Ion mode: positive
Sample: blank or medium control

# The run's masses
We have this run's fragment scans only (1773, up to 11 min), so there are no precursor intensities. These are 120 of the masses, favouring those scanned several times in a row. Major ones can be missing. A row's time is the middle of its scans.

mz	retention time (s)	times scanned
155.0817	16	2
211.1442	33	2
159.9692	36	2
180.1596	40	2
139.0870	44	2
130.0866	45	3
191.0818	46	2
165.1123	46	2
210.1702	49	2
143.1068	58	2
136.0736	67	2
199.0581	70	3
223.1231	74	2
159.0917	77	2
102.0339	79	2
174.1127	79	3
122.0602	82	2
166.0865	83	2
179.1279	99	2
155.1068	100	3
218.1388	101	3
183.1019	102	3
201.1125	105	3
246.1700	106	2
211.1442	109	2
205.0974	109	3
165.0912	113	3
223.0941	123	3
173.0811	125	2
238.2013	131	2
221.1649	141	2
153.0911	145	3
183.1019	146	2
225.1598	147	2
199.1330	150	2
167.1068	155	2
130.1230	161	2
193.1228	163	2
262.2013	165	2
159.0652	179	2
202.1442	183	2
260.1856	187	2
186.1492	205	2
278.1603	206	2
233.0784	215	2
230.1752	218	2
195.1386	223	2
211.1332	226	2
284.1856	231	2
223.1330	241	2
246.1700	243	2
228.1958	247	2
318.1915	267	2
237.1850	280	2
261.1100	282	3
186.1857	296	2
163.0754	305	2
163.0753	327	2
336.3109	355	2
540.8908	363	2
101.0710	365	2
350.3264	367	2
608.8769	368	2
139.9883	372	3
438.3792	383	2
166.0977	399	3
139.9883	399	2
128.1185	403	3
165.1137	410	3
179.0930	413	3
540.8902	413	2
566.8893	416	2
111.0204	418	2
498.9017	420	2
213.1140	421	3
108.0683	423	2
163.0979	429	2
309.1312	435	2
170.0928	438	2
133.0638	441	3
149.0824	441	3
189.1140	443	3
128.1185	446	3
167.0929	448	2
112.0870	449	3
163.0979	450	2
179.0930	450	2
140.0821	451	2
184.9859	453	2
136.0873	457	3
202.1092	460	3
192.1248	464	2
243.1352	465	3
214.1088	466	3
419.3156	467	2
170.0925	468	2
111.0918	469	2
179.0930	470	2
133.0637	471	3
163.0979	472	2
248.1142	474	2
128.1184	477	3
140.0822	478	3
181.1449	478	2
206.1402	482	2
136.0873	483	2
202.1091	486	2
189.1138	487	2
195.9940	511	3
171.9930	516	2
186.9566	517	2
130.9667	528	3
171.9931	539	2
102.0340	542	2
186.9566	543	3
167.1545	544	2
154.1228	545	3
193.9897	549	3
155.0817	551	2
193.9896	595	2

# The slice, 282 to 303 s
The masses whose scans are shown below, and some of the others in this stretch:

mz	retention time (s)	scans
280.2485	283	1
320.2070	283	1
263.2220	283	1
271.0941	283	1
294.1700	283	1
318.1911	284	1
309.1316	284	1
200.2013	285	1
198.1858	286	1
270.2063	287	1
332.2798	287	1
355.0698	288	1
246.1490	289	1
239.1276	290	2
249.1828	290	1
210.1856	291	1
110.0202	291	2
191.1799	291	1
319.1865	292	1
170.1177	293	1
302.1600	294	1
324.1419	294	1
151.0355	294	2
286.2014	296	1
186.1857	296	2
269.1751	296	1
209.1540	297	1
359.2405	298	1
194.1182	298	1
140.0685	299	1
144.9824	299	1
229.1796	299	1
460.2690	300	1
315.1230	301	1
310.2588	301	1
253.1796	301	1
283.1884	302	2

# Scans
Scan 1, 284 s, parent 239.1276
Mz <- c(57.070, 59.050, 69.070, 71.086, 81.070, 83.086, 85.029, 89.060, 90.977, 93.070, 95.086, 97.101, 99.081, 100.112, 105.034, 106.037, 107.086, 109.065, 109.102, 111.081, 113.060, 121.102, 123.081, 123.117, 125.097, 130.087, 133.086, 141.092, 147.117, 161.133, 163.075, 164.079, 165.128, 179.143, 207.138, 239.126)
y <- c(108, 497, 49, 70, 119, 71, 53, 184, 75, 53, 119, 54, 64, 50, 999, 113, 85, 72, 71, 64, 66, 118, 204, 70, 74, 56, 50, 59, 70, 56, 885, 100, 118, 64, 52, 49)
Ion C13H19O4+, likely [M+H]+ of C13H18O4; structure open. (p = 0.89). Class: Benzene and substituted derivatives.
Assigned peaks:
- 57.070 = C4H9+
- 59.050 = C3H7O+
- 69.070 = C5H9+
- 71.086 = C5H11+
- 81.070 = C6H9+
- 83.086 = C6H11+
- 85.029 = C4H5O2+
- 89.060 = C4H9O2+
- 93.070 = C7H9+
- 95.086 = C7H11+
- 97.101 = C7H13+
- 99.081 = C6H11O+
- 105.034 = C7H5O+
- 107.086 = C8H11+
- 109.065 = C7H9O+
- 109.102 = C8H13+
- 111.081 = C7H11O+
- 113.060 = C6H9O2+
- 121.102 = C9H13+
- 123.081 = C8H11O+
- 123.117 = C9H15+
- 125.097 = C8H13O+
- 133.086 = C6H13O3+
- 141.092 = C8H13O2+ loss of C5H6O2
- 147.117 = C11H15+ loss of C2H4O4
- 161.133 = C12H17+ loss of CH2O4
- 163.075 = C10H11O2+ loss of C3H8O2
- 165.128 = C11H17O+ loss of C2H2O3
- 239.126 = C13H19O4+ (precursor)

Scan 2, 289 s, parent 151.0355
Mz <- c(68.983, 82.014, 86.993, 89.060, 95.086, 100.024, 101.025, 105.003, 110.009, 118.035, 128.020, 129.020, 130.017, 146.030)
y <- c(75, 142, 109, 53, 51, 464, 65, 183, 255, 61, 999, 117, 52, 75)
Reads as magnesium adduct ion (MgC5H7N2O2+). (p = 0.79)

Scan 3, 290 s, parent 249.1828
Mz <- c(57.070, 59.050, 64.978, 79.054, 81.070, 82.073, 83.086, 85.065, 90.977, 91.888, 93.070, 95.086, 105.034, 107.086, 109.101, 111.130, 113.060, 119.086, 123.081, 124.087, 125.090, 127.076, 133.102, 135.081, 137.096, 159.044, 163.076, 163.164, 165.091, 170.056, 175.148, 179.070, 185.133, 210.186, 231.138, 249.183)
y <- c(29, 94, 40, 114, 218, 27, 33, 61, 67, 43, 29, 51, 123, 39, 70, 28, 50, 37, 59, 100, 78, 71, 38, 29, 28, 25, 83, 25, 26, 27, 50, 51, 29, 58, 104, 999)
Ion C14H26NaO2+, likely [M+Na]+ of C14H26O2; structure open. Another ion of the same compound would help confirm this. (p = 0.92).
Assigned peaks:
- 57.070 = C4H9+
- 59.050 = C3H7O+
- 79.054 = C6H7+
- 81.070 = C6H9+
- 83.086 = C6H11+
- 85.065 = C5H9O+
- 93.070 = C7H9+
- 95.086 = C7H11+
- 107.086 = C8H11+
- 109.101 = C8H13+
- 113.060 = C6H9O2+
- 119.086 = C9H11+
- 123.081 = C8H11O+
- 127.076 = C7H11O2+
- 133.102 = C10H13+
- 137.096 = C9H13O+
- 175.148 = C13H19+
- 249.183 = C14H26NaO2+ (precursor)

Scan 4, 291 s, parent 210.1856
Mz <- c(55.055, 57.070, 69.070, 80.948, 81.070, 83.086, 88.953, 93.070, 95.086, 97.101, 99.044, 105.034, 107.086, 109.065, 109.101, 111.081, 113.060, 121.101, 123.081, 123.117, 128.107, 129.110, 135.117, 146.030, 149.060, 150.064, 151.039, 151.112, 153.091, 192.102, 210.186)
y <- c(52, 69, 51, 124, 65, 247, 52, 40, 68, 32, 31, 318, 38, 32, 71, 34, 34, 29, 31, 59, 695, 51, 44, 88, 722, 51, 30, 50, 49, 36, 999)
Composition C13H24NO+; not identified further. Another ion of the same compound would help confirm this.

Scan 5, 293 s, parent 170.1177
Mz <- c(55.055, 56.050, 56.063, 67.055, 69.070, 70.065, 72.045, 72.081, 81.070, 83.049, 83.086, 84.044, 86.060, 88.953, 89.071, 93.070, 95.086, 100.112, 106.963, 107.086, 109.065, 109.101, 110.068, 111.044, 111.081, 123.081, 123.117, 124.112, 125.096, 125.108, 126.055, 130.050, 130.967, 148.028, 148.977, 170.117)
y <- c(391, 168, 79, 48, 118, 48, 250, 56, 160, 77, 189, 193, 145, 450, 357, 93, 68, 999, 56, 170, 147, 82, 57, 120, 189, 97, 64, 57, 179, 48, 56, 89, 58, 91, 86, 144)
Ion C9H16NO2+, likely [M+H]+ of C9H15NO2; structure open. (p = 0.83).
Assigned peaks:
- 55.055 = C4H7+
- 56.050 = C3H6N+
- 67.055 = C5H7+
- 69.070 = C5H9+
- 70.065 = C4H8N+
- 72.045 = C3H6NO+ loss of C6H10O
- 72.081 = C4H10N+ loss of C5H6O2
- 81.070 = C6H9+ loss of C3H7NO2
- 83.049 = C5H7O+ loss of C4H9NO
- 83.086 = C6H11+ loss of C3H5NO2
- 84.044 = C4H6NO+ loss of C5H10O
- 86.060 = C4H8NO+ loss of C5H8O
- 93.070 = C7H9+ loss of C2H7NO2
- 95.086 = C7H11+ loss of C2H5NO2
- 100.112 = C6H14N+ loss of C3H2O2
- 107.086 = C8H11+ loss of CH5NO2
- 109.065 = C7H9O+ loss of C2H7NO
- 109.101 = C8H13+ loss of CH3NO2
- 111.044 = C6H7O2+ loss of C3H9N
- 111.081 = C7H11O+ loss of C2H5NO
- 123.081 = C8H11O+ loss of CH5NO
- 124.112 = C8H14N+ loss of CH2O2
- 125.096 = C8H13O+ loss of CH3NO
- 126.055 = C6H8NO2+ loss of C3H8
- 170.117 = C9H16NO2+ (precursor)

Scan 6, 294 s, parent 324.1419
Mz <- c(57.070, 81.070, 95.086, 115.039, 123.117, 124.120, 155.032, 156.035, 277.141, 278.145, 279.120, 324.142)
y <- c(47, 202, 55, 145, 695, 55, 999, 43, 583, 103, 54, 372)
Ion C14H23NNaO6+, likely [M+Na]+ of C14H23NO6; structure open. (p = 0.96). Class: Fatty Acyls.
Assigned peaks:
- 57.070 = C4H9+
- 81.070 = C6H9+
- 95.086 = C7H11+
- 115.039 = C5H7O3+
- 123.117 = C9H15+
- 155.032 = C5H8NaO4+
- 279.120 = C13H20NaO5+ loss of CH3NO
- 324.142 = C14H23NNaO6+ (precursor)

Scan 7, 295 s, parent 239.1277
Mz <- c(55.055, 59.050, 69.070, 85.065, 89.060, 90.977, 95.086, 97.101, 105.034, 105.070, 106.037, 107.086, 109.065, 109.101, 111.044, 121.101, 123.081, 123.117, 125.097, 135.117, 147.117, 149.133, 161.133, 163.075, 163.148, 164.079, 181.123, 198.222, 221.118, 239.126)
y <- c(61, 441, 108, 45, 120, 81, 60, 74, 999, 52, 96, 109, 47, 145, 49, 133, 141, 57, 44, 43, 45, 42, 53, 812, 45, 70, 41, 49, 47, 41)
Ion C13H19O4+, likely [M+H]+ of C13H18O4; structure open. (p = 0.89).
Assigned peaks:
- 55.055 = C4H7+
- 59.050 = C3H7O+
- 69.070 = C5H9+
- 85.065 = C5H9O+
- 89.060 = C4H9O2+
- 95.086 = C7H11+
- 97.101 = C7H13+
- 105.034 = C7H5O+
- 105.070 = C8H9+
- 107.086 = C8H11+
- 109.065 = C7H9O+
- 109.101 = C8H13+
- 111.044 = C6H7O2+
- 121.101 = C9H13+
- 123.081 = C8H11O+
- 123.117 = C9H15+
- 125.097 = C8H13O+
- 135.117 = C10H15+
- 147.117 = C11H15+ loss of C2H4O4
- 149.133 = C11H17+ loss of C2H2O4
- 161.133 = C12H17+ loss of CH2O4
- 163.075 = C10H11O2+ loss of C3H8O2
- 181.123 = C11H17O2+ loss of C2H2O2
- 221.118 = C13H17O3+ loss of H2O
- 239.126 = C13H19O4+ (precursor)
Chance of each structure for C13H18O4 [M+H]+:
- 14% 2-[2-(2-methoxyethoxy)ethoxy]-1-phenylethanone, COCCOCCOCC(=O)c1ccccc1
- 9% 1-(2-hydroxypropoxy)propan-2-yl benzoate, CC(O)COCC(C)OC(=O)c1ccccc1
- 77% something else

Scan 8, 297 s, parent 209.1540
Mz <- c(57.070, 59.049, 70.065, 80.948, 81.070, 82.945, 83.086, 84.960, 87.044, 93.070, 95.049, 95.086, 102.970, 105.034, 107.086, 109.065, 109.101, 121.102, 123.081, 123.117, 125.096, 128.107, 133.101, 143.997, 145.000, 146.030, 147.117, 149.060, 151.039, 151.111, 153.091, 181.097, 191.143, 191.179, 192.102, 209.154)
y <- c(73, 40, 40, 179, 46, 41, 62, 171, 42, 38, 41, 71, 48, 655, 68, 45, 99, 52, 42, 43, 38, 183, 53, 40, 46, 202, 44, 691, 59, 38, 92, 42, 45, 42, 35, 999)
Ion formula probably C13H21O2+.

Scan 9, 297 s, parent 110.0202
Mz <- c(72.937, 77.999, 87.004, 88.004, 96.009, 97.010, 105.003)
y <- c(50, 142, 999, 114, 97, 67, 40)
Likely inorganic or metal-containing ion. A better scan would help confirm this. (p = 0.89)

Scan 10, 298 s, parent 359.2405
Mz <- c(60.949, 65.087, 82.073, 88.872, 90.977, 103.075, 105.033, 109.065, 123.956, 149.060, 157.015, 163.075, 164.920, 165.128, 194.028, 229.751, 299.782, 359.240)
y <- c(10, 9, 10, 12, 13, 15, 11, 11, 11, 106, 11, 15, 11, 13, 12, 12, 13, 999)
Ion formula probably C17H36NaO6+. Another ion of the same compound would help confirm this.

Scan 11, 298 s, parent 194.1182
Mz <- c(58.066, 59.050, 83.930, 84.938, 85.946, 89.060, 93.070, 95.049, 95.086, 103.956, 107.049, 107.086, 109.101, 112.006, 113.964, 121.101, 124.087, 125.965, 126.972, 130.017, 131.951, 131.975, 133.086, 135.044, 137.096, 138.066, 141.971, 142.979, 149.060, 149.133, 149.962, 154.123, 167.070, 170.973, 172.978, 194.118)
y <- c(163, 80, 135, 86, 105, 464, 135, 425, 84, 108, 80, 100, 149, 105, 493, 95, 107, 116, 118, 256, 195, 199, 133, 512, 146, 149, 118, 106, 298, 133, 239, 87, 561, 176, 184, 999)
Ion formula probably C11H16NO2+.

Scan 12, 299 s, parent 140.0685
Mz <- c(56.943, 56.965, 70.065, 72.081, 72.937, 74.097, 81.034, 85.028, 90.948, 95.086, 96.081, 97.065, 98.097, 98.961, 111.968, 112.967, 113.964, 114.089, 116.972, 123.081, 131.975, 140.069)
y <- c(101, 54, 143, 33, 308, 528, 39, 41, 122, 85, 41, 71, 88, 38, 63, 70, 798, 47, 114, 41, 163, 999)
Small ions: 70.065 C4H8N+. Commonly read as 70.065 (proline immonium), though other structures fit. No confident formula. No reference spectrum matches.

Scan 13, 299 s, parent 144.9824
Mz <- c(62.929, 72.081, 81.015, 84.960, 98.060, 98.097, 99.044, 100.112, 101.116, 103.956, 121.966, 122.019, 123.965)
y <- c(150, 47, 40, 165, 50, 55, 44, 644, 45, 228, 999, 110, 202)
Likely inorganic or metal-containing ion. A better scan would help confirm this. (p = 0.78)

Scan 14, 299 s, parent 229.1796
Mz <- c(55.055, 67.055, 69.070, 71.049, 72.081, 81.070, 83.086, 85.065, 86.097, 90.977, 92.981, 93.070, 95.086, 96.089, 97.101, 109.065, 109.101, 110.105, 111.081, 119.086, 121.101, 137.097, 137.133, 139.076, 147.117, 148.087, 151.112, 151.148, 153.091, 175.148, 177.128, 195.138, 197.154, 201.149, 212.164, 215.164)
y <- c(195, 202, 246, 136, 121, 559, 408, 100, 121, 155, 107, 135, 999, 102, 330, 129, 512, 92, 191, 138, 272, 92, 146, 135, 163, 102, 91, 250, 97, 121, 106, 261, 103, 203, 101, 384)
Neutral losses: C2H4 to 201.149, CH4O to 197.154, 3 H2O to 175.148. Small ions: 151.148 C11H19+, 137.133 C10H17+, 111.081 C7H11O+, 109.101 C8H13+, 97.101 C7H13+, 95.086 C7H11+, 85.065 C5H9O+, 83.086 C6H11+, 81.070 C6H9+, 71.049 C4H7O+, 69.070 C5H9+, 67.055 C5H7+, 55.055 C4H7+. No confident formula. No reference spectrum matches.

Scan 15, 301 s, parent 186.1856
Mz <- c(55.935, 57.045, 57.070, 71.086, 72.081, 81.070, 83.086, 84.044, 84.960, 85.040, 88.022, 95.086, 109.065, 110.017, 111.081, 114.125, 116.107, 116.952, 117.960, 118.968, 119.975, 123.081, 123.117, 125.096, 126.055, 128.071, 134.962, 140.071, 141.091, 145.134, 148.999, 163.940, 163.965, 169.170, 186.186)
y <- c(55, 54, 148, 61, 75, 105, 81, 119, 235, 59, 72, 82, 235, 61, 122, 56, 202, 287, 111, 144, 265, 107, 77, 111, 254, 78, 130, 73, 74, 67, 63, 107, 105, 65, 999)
Ion C11H24NO+, likely [M+H]+ of C11H23NO; structure open. Much of the strong signal is not assigned to this ion.

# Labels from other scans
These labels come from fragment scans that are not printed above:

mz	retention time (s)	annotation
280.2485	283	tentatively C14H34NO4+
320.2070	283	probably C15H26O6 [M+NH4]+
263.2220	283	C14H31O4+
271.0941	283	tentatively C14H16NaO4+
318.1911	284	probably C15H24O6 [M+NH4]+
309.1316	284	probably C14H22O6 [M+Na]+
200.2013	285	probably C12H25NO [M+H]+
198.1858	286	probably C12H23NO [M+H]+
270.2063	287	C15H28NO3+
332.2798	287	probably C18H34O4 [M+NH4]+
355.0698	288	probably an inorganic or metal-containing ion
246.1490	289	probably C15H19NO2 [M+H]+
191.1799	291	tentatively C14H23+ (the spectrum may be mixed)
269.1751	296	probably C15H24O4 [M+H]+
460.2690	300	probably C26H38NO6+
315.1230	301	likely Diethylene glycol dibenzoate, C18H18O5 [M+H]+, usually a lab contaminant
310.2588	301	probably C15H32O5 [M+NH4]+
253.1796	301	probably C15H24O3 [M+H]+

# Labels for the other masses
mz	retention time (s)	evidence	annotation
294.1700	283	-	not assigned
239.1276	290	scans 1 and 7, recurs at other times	probably C13H18O4 [M+H]+ (perhaps background, or a peak's tail)
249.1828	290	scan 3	probably C14H26O2 [M+Na]+
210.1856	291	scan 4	probably C13H24NO+
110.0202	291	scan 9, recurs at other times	probably an inorganic or metal-containing ion (perhaps background, or a peak's tail)
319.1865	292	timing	probably [M+NH4]+ of the molecule that gives 324.1419 (C14H23NO6)
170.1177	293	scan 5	probably C9H15NO2 [M+H]+
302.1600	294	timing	probably [M+H]+ of the molecule that gives 324.1419 (C14H23NO6)
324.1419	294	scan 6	probably C14H23NO6 [M+Na]+
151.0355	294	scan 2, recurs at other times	probably a magnesium adduct ion (perhaps background, or a peak's tail)
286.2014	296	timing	probably [M+NH4]+ of the molecule that gives 269.1751 (C15H24O4)
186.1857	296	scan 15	probably C11H23NO [M+H]+ (the spectrum may be mixed)
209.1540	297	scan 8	tentatively C13H21O2+
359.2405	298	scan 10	tentatively C17H36NaO6+
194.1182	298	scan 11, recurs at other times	tentatively C11H16NO2+ (perhaps background, or a peak's tail)
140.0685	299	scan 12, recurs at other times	not assigned (perhaps background, or a peak's tail)
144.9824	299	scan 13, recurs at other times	probably an inorganic or metal-containing ion (perhaps background, or a peak's tail)
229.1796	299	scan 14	not assigned
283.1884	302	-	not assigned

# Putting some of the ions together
- At 294 s, 3 masses probably come from one molecule, C14H23NO6: 324.1419 [M+Na]+, 302.1600 [M+H]+ and 319.1865 [M+NH4]+.
- At 296 s, 2 masses probably come from one molecule, C15H24O4: 269.1751 [M+H]+ and 286.2014 [M+NH4]+.